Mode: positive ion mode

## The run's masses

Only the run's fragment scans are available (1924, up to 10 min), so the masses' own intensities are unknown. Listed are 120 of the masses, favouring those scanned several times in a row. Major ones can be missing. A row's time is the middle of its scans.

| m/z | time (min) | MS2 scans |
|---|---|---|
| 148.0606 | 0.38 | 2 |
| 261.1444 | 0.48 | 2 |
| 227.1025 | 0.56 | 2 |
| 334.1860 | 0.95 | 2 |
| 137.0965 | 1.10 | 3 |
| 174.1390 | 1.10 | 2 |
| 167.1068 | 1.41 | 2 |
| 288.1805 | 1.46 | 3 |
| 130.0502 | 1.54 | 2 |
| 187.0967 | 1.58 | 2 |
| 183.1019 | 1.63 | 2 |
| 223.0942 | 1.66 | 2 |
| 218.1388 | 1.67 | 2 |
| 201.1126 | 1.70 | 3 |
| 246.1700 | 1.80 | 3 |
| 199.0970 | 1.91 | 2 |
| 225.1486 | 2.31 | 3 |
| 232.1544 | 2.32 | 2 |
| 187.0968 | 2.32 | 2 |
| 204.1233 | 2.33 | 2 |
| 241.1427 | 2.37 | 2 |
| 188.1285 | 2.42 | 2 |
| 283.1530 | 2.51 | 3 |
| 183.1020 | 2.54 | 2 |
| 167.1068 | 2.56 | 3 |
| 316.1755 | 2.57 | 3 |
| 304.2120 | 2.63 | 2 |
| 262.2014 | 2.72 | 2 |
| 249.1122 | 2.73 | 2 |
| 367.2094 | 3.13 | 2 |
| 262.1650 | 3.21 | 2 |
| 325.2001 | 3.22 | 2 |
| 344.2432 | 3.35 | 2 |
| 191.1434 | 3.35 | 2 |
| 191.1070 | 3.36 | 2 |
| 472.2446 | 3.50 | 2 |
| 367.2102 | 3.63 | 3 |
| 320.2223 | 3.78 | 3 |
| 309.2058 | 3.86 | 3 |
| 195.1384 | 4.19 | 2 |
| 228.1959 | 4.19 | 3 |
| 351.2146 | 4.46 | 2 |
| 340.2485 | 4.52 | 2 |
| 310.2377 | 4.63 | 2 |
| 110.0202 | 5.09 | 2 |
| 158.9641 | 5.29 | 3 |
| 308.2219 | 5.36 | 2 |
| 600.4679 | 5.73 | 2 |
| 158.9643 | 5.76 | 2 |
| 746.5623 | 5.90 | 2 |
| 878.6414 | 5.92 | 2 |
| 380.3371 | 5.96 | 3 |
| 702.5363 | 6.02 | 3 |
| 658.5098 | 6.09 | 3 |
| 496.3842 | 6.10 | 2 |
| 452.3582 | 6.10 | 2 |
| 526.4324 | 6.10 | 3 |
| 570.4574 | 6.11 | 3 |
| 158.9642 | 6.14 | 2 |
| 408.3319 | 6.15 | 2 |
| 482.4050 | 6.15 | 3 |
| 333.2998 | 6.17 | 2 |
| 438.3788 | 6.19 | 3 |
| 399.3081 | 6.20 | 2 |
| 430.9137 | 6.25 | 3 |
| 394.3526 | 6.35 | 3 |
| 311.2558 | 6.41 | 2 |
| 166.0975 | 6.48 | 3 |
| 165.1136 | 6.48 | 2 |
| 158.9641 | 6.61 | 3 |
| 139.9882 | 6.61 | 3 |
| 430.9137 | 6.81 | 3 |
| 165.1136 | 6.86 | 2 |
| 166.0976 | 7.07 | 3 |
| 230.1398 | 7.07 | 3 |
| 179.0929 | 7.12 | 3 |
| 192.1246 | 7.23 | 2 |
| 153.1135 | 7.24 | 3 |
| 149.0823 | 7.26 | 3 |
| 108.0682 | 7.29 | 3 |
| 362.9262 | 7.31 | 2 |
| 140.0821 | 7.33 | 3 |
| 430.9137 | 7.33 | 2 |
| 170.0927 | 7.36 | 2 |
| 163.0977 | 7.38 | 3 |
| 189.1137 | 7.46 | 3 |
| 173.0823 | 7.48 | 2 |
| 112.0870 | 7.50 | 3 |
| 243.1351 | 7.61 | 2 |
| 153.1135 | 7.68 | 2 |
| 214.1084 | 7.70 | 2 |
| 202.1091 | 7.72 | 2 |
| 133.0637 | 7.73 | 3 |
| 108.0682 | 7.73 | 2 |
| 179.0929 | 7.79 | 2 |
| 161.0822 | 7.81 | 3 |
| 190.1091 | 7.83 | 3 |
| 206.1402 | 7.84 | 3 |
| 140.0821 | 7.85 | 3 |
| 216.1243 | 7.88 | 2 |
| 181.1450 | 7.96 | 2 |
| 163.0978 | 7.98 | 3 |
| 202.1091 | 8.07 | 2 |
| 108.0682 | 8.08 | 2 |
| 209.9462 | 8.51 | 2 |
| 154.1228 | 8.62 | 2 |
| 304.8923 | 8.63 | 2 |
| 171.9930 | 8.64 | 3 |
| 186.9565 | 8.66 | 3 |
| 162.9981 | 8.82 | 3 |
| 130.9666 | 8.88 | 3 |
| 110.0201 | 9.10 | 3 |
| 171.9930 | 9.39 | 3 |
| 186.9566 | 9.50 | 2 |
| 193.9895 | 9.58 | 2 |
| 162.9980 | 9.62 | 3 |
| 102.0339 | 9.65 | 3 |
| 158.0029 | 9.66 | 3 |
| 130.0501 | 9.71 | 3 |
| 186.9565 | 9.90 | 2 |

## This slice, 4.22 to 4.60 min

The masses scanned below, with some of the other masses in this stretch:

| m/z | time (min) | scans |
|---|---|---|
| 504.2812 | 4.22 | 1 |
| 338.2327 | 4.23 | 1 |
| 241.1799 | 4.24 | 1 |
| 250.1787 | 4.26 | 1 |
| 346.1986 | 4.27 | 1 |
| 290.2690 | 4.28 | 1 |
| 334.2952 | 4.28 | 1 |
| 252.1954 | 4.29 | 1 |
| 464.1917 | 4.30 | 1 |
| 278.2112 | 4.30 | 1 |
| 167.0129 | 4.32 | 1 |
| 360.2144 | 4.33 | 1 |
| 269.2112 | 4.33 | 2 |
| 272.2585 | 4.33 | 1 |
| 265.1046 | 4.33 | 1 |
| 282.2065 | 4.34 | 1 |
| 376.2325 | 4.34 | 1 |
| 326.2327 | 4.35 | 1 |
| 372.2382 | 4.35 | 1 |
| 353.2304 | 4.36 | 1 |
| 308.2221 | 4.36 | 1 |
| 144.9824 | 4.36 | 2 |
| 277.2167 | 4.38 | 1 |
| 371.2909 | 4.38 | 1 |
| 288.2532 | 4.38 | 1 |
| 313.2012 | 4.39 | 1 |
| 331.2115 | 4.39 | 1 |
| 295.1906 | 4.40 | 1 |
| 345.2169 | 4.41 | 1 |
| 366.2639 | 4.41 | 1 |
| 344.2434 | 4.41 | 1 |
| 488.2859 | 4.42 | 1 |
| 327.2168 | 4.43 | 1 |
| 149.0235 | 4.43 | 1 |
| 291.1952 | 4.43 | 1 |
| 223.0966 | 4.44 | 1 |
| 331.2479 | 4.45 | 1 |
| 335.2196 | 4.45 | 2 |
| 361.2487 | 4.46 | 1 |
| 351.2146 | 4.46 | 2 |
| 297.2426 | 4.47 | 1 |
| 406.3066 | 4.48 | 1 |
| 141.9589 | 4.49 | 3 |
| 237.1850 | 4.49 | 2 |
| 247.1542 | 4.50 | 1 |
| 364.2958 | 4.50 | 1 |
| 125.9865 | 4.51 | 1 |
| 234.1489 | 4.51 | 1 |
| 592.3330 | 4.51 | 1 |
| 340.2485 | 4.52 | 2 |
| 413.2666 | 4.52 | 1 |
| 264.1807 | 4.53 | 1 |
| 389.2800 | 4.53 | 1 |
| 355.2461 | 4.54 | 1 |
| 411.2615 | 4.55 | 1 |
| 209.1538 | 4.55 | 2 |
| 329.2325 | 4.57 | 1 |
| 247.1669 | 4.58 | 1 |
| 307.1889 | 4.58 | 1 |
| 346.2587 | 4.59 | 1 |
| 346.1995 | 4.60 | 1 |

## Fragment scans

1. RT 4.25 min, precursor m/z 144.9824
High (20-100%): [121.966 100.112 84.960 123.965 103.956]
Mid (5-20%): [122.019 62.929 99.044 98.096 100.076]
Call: Reads as inorganic or metal-containing ion. This scan alone may not settle the call. Confidence 0.78.

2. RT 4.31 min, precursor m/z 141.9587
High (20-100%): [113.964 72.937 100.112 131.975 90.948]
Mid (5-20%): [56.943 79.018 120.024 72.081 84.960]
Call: Reads as inorganic or metal-containing ion. Confidence 0.80.

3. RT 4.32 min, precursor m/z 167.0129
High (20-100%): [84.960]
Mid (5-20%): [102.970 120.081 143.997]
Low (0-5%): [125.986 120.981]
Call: Reads as calcium adduct ion (CaC5H7N2O2+). Confidence 0.86.

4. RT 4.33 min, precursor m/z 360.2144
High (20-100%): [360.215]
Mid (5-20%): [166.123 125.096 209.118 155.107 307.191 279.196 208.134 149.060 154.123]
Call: Ion formula probably C19H31NNaO4+. Confidence 0.69.
Annotated peaks: 360.215: C19H31NNaO4+ precursor; 307.191: C18H27O4+ (loss of CH4NNa); 279.196: C17H27O3+ (loss of C2H4NNaO); 209.118: C12H17O3+ (loss of C7H14NNaO); 208.134: C12H18NO2+ (loss of C7H13NaO2); 166.123: C10H16NO+ (loss of C9H15NaO3); 155.107: C9H15O2+; 154.123: C9H16NO+; 149.060: C9H9O2+; 125.096: C8H13O+
Structure candidates for C19H31NO4 [M+Na]+, most likely first: Decimemide, CCCCCCCCCCOc1c(OC)cc(C(N)=O)cc1OC (0.07); Restricticin, CCCC=CC=CC=C(C)C1OCC(C)C(OC)C1OC(=O)CN (0.04); other (0.89)

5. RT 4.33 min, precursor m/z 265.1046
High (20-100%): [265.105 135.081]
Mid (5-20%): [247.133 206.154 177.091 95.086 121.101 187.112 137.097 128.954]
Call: Ion formula probably C12H18NaO5+. Confidence 0.60.
Annotated peaks: 265.105: C12H18NaO5+ precursor; 177.091: C11H13O2+; 137.097: C9H13O+ (loss of C3H5NaO4); 135.081: C9H11O+ (loss of C3H7NaO4); 121.101: C9H13+ (loss of C3H5NaO5); 95.086: C7H11+ (loss of C5H7NaO5)

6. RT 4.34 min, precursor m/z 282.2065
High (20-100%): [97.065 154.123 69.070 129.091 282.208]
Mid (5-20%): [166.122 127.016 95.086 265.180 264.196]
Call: The ion is C16H28NO3+. Confidence 0.99.
Annotated peaks: 282.208: C16H28NO3+ precursor; 265.180: C16H25O3+ (loss of NH3); 264.196: C16H26NO2+ (loss of H2O); 166.122: C10H16NO+ (loss of C6H12O2); 154.123: C9H16NO+ (loss of C7H12O2); 129.091: C7H13O2+ (loss of C9H15NO); 97.065: C6H9O+ (loss of C10H19NO2); 95.086: C7H11+ (loss of C9H17NO3); 69.070: C5H9+

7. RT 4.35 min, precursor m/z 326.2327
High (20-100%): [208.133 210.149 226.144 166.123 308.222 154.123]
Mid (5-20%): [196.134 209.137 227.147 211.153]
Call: The ion is C18H32NO4+. Confidence 0.99.
Annotated peaks: 308.222: C18H30NO3+ (loss of H2O); 226.144: C12H20NO3+ (loss of C6H12O); 210.149: C12H20NO2+ (loss of C6H12O2); 208.133: C12H18NO2+ (loss of C6H14O2); 196.134: C11H18NO2+ (loss of C7H14O2); 166.123: C10H16NO+ (loss of C8H16O3); 154.123: C9H16NO+ (loss of C9H16O3)

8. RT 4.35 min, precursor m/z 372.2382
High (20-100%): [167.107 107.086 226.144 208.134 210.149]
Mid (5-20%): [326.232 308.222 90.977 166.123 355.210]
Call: The ion is C19H34NO6+. Confidence 0.95.
Annotated peaks: 326.232: C18H32NO4+ (loss of CH2O2); 308.222: C18H30NO3+ (loss of CH2O2 + H2O); 226.144: C12H20NO3+ (loss of C7H14O3); 210.149: C12H20NO2+ (loss of C7H14O4); 208.134: C12H18NO2+ (loss of C7H16O4); 167.107: C10H15O2+; 166.123: C10H16NO+; 107.086: C8H11+

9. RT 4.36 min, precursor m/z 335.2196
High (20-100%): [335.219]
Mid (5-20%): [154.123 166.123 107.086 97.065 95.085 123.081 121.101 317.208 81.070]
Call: Ion formula probably C18H32NaO4+. This scan alone may not settle the call. Confidence 0.75.
Annotated peaks: 335.219: C18H32NaO4+ precursor; 317.208: C18H30NaO3+ (loss of H2O); 123.081: C8H11O+; 121.101: C9H13+; 107.086: C8H11+; 97.065: C6H9O+; 95.085: C7H11+; 81.070: C6H9+
Structure candidates for C18H32O4 [M+Na]+, most likely first: CCCCCC1OC1CC1OC1CCCCCCCC(=O)O (0.12); other (0.88)

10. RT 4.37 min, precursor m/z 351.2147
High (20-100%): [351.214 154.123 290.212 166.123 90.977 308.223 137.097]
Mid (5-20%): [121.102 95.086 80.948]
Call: Ion formula probably C18H32NaO5+. This scan alone may not settle the call. Much of the strong signal is not assigned to this ion.

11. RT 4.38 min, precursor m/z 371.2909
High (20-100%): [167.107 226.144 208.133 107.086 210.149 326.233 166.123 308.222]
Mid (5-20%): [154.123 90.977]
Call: Neutral losses: C2H7N to 326.233. Small ions: 166.123 C10H16NO+, 154.123 C9H16NO+, 107.086 C8H11+. Ranked ion formulas (unconfirmed): C20H39N2O4+ 0.47.

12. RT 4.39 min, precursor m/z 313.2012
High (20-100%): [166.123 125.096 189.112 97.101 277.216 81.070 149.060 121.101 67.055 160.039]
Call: Ion formula probably C17H29O5+. Confidence 0.88.
Annotated peaks: 189.112: C9H17O4+ (loss of C8H12O); 149.060: C9H9O2+; 125.096: C8H13O+ (loss of C9H16O4); 121.101: C9H13+ (loss of C8H16O5); 97.101: C7H13+; 81.070: C6H9+; 67.055: C5H7+

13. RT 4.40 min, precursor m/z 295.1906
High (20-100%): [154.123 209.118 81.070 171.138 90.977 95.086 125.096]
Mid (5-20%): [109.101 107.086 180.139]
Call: Ion formula probably C17H27O4+. Confidence 0.78.
Annotated peaks: 209.118: C12H17O3+ (loss of C5H10O); 171.138: C10H19O2+ (loss of C7H8O2); 125.096: C8H13O+ (loss of C9H14O3); 109.101: C8H13+ (loss of C9H14O4); 107.086: C8H11+ (loss of C9H16O4); 95.086: C7H11+; 81.070: C6H9+

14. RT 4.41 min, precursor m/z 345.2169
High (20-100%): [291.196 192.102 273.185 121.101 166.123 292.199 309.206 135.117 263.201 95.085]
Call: Likely formula C20H28N2O3 ([M+H]+, ion C20H29N2O3+). This scan alone may not settle the call. Confidence 0.78.
Annotated peaks: 291.196: C18H27O3+ (loss of C2H2N2); 273.185: C18H25O2+ (loss of C2H4N2O); 263.201: C17H27O2+ (loss of C3H2N2O); 192.102: C11H14NO2+ (loss of C9H15NO); 166.123: C10H16NO+ (loss of C10H13NO2); 135.117: C10H15+; 121.101: C9H13+; 95.085: C7H11+

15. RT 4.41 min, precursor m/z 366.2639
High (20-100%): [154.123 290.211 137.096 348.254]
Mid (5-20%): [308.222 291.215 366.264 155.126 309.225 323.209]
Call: Likely formula C21H35NO4 ([M+H]+, ion C21H36NO4+). Confidence 0.83.
Annotated peaks: 366.264: C21H36NO4+ precursor; 348.254: C21H34NO3+ (loss of H2O); 308.222: C18H30NO3+ (loss of C3H6O); 290.211: C18H28NO2+ (loss of C3H8O2); 154.123: C9H16NO+; 137.096: C9H13O+

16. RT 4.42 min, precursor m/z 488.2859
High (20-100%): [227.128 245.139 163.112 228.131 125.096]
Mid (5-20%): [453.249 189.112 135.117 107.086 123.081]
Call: Neutral losses: H2O + NH3 to 453.249. Ranked ion formulas (unconfirmed): C24H42NO9+ 0.84. The first would be C24H38O9 as [M+NH4]+. Assuming C24H42NO9+: peaks explained: 453.249 C24H37O8+, 245.139 C12H21O5+, 227.128 C12H19O4+, 189.112 C9H17O4+, 163.112 C11H15O+, 135.117 C10H15+, 125.096 C8H13O+, 123.081 C8H11O+, 107.086 C8H11+.

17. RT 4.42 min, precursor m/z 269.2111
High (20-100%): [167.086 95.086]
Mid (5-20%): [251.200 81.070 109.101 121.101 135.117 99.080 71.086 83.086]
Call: The ion is C16H29O3+. Confidence 1.00.
Annotated peaks: 251.200: C16H27O2+ (loss of H2O); 135.117: C10H15+ (loss of C6H14O3); 121.101: C9H13+ (loss of C7H16O3); 109.101: C8H13+ (loss of C8H16O3); 99.080: C6H11O+ (loss of C10H18O2); 95.086: C7H11+ (loss of C9H18O3); 83.086: C6H11+ (loss of C10H18O3); 81.070: C6H9+ (loss of C10H20O3); 71.086: C5H11+ (loss of C11H18O3)

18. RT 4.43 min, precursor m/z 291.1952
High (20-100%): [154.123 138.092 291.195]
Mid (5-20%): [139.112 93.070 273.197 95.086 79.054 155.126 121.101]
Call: The ion is C18H27O3+. This scan alone may not settle the call. Much of the strong signal is not assigned to this ion.

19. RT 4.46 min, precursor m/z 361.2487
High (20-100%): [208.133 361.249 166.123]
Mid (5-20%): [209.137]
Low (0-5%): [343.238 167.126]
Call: Ion formula probably C21H33N2O3+. Confidence 0.81.
Annotated peaks: 361.249: C21H33N2O3+ precursor; 343.238: C21H31N2O2+ (loss of H2O); 208.133: C12H18NO2+ (loss of C9H15NO); 166.123: C10H16NO+ (loss of C11H17NO2)

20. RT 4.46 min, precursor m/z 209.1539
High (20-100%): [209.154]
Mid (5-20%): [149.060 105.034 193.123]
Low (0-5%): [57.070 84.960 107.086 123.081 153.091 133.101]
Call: Ion formula probably C13H21O2+. Confidence 0.67.
Annotated peaks: 209.154: C13H21O2+ precursor; 193.123: C12H17O2+ (loss of CH4); 153.091: C9H13O2+ (loss of C4H8); 133.101: C10H13+ (loss of C3H8O2); 123.081: C8H11O+ (loss of C5H10O); 107.086: C8H11+ (loss of C5H10O2); 105.034: C7H5O+; 57.070: C4H9+ (loss of C9H12O2)

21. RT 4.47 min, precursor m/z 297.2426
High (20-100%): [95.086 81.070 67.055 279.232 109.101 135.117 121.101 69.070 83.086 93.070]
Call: Tentatively the lipid FA 18:1;O2 (C18H34O4, [M+H-H2O]+). Confidence 0.55.
Annotated peaks: 279.232: C18H31O2+ (loss of H2O); 135.117: C10H15+ (loss of C8H18O3); 121.101: C9H13+ (loss of C9H20O3); 109.101: C8H13+ (loss of C10H20O3); 95.086: C7H11+; 93.070: C7H9+; 83.086: C6H11+; 81.070: C6H9+; 69.070: C5H9+; 67.055: C5H7+

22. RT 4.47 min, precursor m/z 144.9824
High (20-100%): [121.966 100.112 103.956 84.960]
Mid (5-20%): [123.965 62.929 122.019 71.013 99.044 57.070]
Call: Reads as inorganic or metal-containing ion. This scan alone may not settle the call. Confidence 0.78.

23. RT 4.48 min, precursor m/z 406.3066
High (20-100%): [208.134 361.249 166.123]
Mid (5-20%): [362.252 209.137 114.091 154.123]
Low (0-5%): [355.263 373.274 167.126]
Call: Ion formula probably C23H40N3O3+. Confidence 0.67.
Annotated peaks: 361.249: C21H33N2O3+ (loss of C2H7N); 208.134: C12H18NO2+ (loss of C11H22N2O); 166.123: C10H16NO+; 154.123: C9H16NO+; 114.091: C6H12NO+

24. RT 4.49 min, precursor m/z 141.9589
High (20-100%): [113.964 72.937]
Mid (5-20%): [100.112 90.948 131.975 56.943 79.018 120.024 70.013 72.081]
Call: Reads as inorganic or metal-containing ion. Confidence 0.80.

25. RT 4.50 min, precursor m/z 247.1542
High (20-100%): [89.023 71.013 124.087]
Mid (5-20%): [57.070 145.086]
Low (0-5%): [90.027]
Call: Tentatively dibutyl (s)-malate, CCCCOC(=O)CC(O)C(=O)OCCCC (C12H22O5, [M+H]+). Confidence 0.67. Class: Hydroxy acids and derivatives.
Annotated peaks: 145.086: C7H13O3+ (loss of C5H10O2); 89.023: C3H5O3+ (loss of C9H18O2); 71.013: C3H3O2+ (loss of C9H20O3); 57.070: C4H9+ (loss of C8H14O5)
Structure candidates for C12H22O5 [M+H]+, most likely first: dibutyl (s)-malate, CCCCOC(=O)CC(O)C(=O)OCCCC (0.67); other (0.33)

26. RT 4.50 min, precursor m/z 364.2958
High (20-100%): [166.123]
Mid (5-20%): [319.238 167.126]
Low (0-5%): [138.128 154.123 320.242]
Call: Neutral losses: C2H7N to 319.238. Ranked ion formulas (unconfirmed): C21H38N3O2+ 0.78. The first would be C21H37N3O2 as [M+H]+. Assuming C21H38N3O2+: fragments: 319.238 C19H31N2O2+, 166.123 C10H16NO+.

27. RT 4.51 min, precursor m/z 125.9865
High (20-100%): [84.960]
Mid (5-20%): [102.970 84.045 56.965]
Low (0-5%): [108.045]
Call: Reads as calcium adduct ion (CaC3H4NO2+). Confidence 0.65.

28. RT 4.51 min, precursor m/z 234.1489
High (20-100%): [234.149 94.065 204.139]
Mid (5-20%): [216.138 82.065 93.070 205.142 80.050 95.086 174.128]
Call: The ion is C14H20NO2+. Confidence 0.99.
Annotated peaks: 234.149: C14H20NO2+ precursor; 216.138: C14H18NO+ (loss of H2O); 204.139: C13H18NO+ (loss of CH2O); 174.128: C12H16N+ (loss of C2H4O2); 95.086: C7H11+ (loss of C7H9NO2); 94.065: C6H8N+ (loss of C8H12O2); 93.070: C7H9+ (loss of C7H11NO2); 82.065: C5H8N+ (loss of C9H12O2); 80.050: C5H6N+ (loss of C9H14O2)

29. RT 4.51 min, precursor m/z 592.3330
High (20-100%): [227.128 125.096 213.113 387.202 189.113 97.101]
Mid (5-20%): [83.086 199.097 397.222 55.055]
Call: Ion formula probably C28H50NO12+.
Annotated peaks: 397.222: C21H33O7+ (loss of C7H17NO5); 387.202: C19H31O8+; 227.128: C12H19O4+; 213.113: C11H17O4+; 199.097: C10H15O4+; 189.113: C9H17O4+; 125.096: C8H13O+; 97.101: C7H13+; 83.086: C6H11+; 55.055: C4H7+

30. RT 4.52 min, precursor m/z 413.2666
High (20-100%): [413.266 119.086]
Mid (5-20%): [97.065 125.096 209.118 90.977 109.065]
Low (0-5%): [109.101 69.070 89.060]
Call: Ion formula probably C24H38NaO4+. Confidence 0.60.
Annotated peaks: 413.266: C24H38NaO4+ precursor; 209.118: C12H17O3+; 125.096: C8H13O+; 119.086: C9H11+; 109.101: C8H13+; 109.065: C7H9O+; 97.065: C6H9O+; 69.070: C5H9+

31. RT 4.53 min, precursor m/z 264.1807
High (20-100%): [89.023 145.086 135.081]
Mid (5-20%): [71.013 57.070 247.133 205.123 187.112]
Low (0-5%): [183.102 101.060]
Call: Comes out with scan 25, and the two masses fit one molecule, C12H22O5, as [M+H]+ there and [M+NH4]+ here. Tentatively dibutyl (s)-malate, CCCCOC(=O)CC(O)C(=O)OCCCC (C12H22O5, [M+NH4]+). Confidence 0.70.
Annotated peaks: 183.102: C10H15O3+; 145.086: C7H13O3+ (loss of C5H13NO2); 135.081: C9H11O+; 101.060: C5H9O2+ (loss of C7H17NO3); 89.023: C3H5O3+ (loss of C9H21NO2); 71.013: C3H3O2+; 57.070: C4H9+
Structure candidates for C12H22O5 [M+NH4]+, most likely first: dibutyl (s)-malate, CCCCOC(=O)CC(O)C(=O)OCCCC (0.70); other (0.30)

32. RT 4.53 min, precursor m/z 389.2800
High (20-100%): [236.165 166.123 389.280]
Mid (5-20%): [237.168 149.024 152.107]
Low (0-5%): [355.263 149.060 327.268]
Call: Small ions: 166.123 C10H16NO+, 152.107 C9H14NO+. Ranked ion formulas (unconfirmed): C23H37N2O3+ 0.40.

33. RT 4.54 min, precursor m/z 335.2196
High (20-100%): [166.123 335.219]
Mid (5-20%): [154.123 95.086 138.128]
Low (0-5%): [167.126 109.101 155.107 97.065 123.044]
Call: Ion formula probably C18H32NaO4+. This scan alone may not settle the call. Much of the strong signal is not assigned to this ion.

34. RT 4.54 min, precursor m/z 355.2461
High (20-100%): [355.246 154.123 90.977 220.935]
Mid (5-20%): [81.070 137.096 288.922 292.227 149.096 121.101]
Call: Ion formula probably C18H36NaO5+. Another ion of the same compound would help confirm this.

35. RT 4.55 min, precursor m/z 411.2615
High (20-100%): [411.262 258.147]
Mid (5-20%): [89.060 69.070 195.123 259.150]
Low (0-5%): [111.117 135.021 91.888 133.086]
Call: Small ions: 133.086 C6H13O3+, 111.117 C8H15+, 89.060 C4H9O2+, 69.070 C5H9+. Commonly read as 89.060 (polyethylene glycol unit), though other structures fit.

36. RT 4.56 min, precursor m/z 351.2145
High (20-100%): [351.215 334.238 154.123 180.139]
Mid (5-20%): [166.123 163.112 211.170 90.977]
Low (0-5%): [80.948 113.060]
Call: Ion formula probably C18H32NaO5+. This scan alone may not settle the call. Much of the strong signal is not assigned to this ion.

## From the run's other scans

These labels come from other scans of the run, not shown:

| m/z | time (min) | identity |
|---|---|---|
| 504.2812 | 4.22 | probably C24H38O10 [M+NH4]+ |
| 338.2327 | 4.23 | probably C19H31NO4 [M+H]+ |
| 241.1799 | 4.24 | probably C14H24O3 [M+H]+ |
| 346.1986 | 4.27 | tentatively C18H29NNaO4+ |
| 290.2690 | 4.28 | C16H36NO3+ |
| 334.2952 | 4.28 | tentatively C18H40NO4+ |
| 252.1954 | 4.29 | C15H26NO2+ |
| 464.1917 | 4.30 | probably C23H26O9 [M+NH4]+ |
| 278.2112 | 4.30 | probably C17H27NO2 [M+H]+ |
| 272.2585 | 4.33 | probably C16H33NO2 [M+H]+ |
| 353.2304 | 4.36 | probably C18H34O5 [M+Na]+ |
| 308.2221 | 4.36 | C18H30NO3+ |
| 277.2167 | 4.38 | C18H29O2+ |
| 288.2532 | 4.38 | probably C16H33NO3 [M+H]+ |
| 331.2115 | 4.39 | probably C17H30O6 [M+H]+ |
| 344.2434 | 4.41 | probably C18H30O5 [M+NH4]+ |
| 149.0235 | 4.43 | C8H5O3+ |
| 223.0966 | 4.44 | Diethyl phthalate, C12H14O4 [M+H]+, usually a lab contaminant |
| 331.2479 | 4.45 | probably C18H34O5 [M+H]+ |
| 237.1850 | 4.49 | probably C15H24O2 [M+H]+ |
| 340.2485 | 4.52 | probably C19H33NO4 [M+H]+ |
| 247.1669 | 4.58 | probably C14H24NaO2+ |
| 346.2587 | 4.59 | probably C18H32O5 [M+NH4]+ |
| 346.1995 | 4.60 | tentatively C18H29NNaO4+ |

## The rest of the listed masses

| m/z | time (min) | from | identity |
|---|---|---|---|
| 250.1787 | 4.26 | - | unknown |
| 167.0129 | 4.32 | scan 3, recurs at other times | probably a calcium adduct ion (perhaps background, or a peak's tail) |
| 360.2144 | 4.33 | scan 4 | tentatively C19H31NNaO4+ |
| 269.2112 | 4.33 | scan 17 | C16H29O3+ |
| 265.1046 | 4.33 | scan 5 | tentatively C12H18NaO5+ |
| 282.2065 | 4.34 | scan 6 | C16H28NO3+ |
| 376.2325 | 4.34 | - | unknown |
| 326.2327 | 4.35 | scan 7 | C18H32NO4+ |
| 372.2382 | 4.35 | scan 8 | C19H34NO6+ |
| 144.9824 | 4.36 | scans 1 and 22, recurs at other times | probably an inorganic or metal-containing ion (perhaps background, or a peak's tail) |
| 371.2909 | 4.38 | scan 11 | unknown |
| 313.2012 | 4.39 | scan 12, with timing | probably [M+H-H2O]+ of the molecule that gives 331.2115 (C17H30O6) |
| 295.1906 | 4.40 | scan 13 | tentatively C17H27O4+ |
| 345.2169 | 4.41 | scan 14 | probably C20H28N2O3 [M+H]+ |
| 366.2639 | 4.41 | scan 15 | probably C21H35NO4 [M+H]+ |
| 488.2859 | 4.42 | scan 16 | unknown |
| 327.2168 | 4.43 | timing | probably [M+H]+ of the molecule that gives 344.2434 (C18H30O5) |
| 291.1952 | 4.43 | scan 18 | probably C18H27O3+ (the spectrum may be mixed) |
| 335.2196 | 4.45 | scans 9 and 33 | tentatively C18H32NaO4+ |
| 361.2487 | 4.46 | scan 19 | tentatively C21H33N2O3+ |
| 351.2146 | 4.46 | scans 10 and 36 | tentatively C18H32NaO5+ (the spectrum may be mixed) |
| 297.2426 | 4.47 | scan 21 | tentatively FA 18:1;O2, C18H34O4 [M+H-H2O]+ |
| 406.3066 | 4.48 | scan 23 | tentatively C23H40N3O3+ |
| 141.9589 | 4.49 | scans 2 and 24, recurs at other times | probably an inorganic or metal-containing ion (perhaps background, or a peak's tail) |
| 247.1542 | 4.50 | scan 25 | tentatively dibutyl (s)-malate, C12H22O5 [M+H]+, usually a lab contaminant |
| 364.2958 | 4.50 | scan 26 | unknown |
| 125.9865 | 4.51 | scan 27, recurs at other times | probably a calcium adduct ion (perhaps background, or a peak's tail) |
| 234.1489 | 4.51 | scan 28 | C14H20NO2+ |
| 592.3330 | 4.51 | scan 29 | tentatively C28H50NO12+ |
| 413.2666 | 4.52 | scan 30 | tentatively C24H38NaO4+ |
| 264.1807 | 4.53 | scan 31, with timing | probably [M+NH4]+ of the molecule that gives 247.1542 (tentatively dibutyl (s)-malate), usually a lab contaminant |
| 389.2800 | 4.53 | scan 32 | unknown |
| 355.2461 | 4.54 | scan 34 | tentatively C18H36NaO5+ |
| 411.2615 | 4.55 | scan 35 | unknown |
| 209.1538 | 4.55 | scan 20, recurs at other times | tentatively C13H21O2+ (perhaps background, or a peak's tail) |
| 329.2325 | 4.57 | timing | probably [M+H]+ of the molecule that gives 346.2587 (C18H32O5) |
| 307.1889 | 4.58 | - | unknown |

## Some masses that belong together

- At 4.39 min, 2 masses probably come from one molecule, C17H30O6: 331.2115 [M+H]+ and 313.2012 [M+H-H2O]+.
- At 4.41 min, 2 masses probably come from one molecule, C18H30O5: 344.2434 [M+NH4]+ and 327.2168 [M+H]+.
- At 4.50 min, 2 masses probably come from one molecule, tentatively dibutyl (s)-malate (C12H22O5), usually a lab contaminant: 247.1542 [M+H]+ and 264.1807 [M+NH4]+.
- At 4.59 min, 2 masses probably come from one molecule, C18H32O5: 346.2587 [M+NH4]+ and 329.2325 [M+H]+.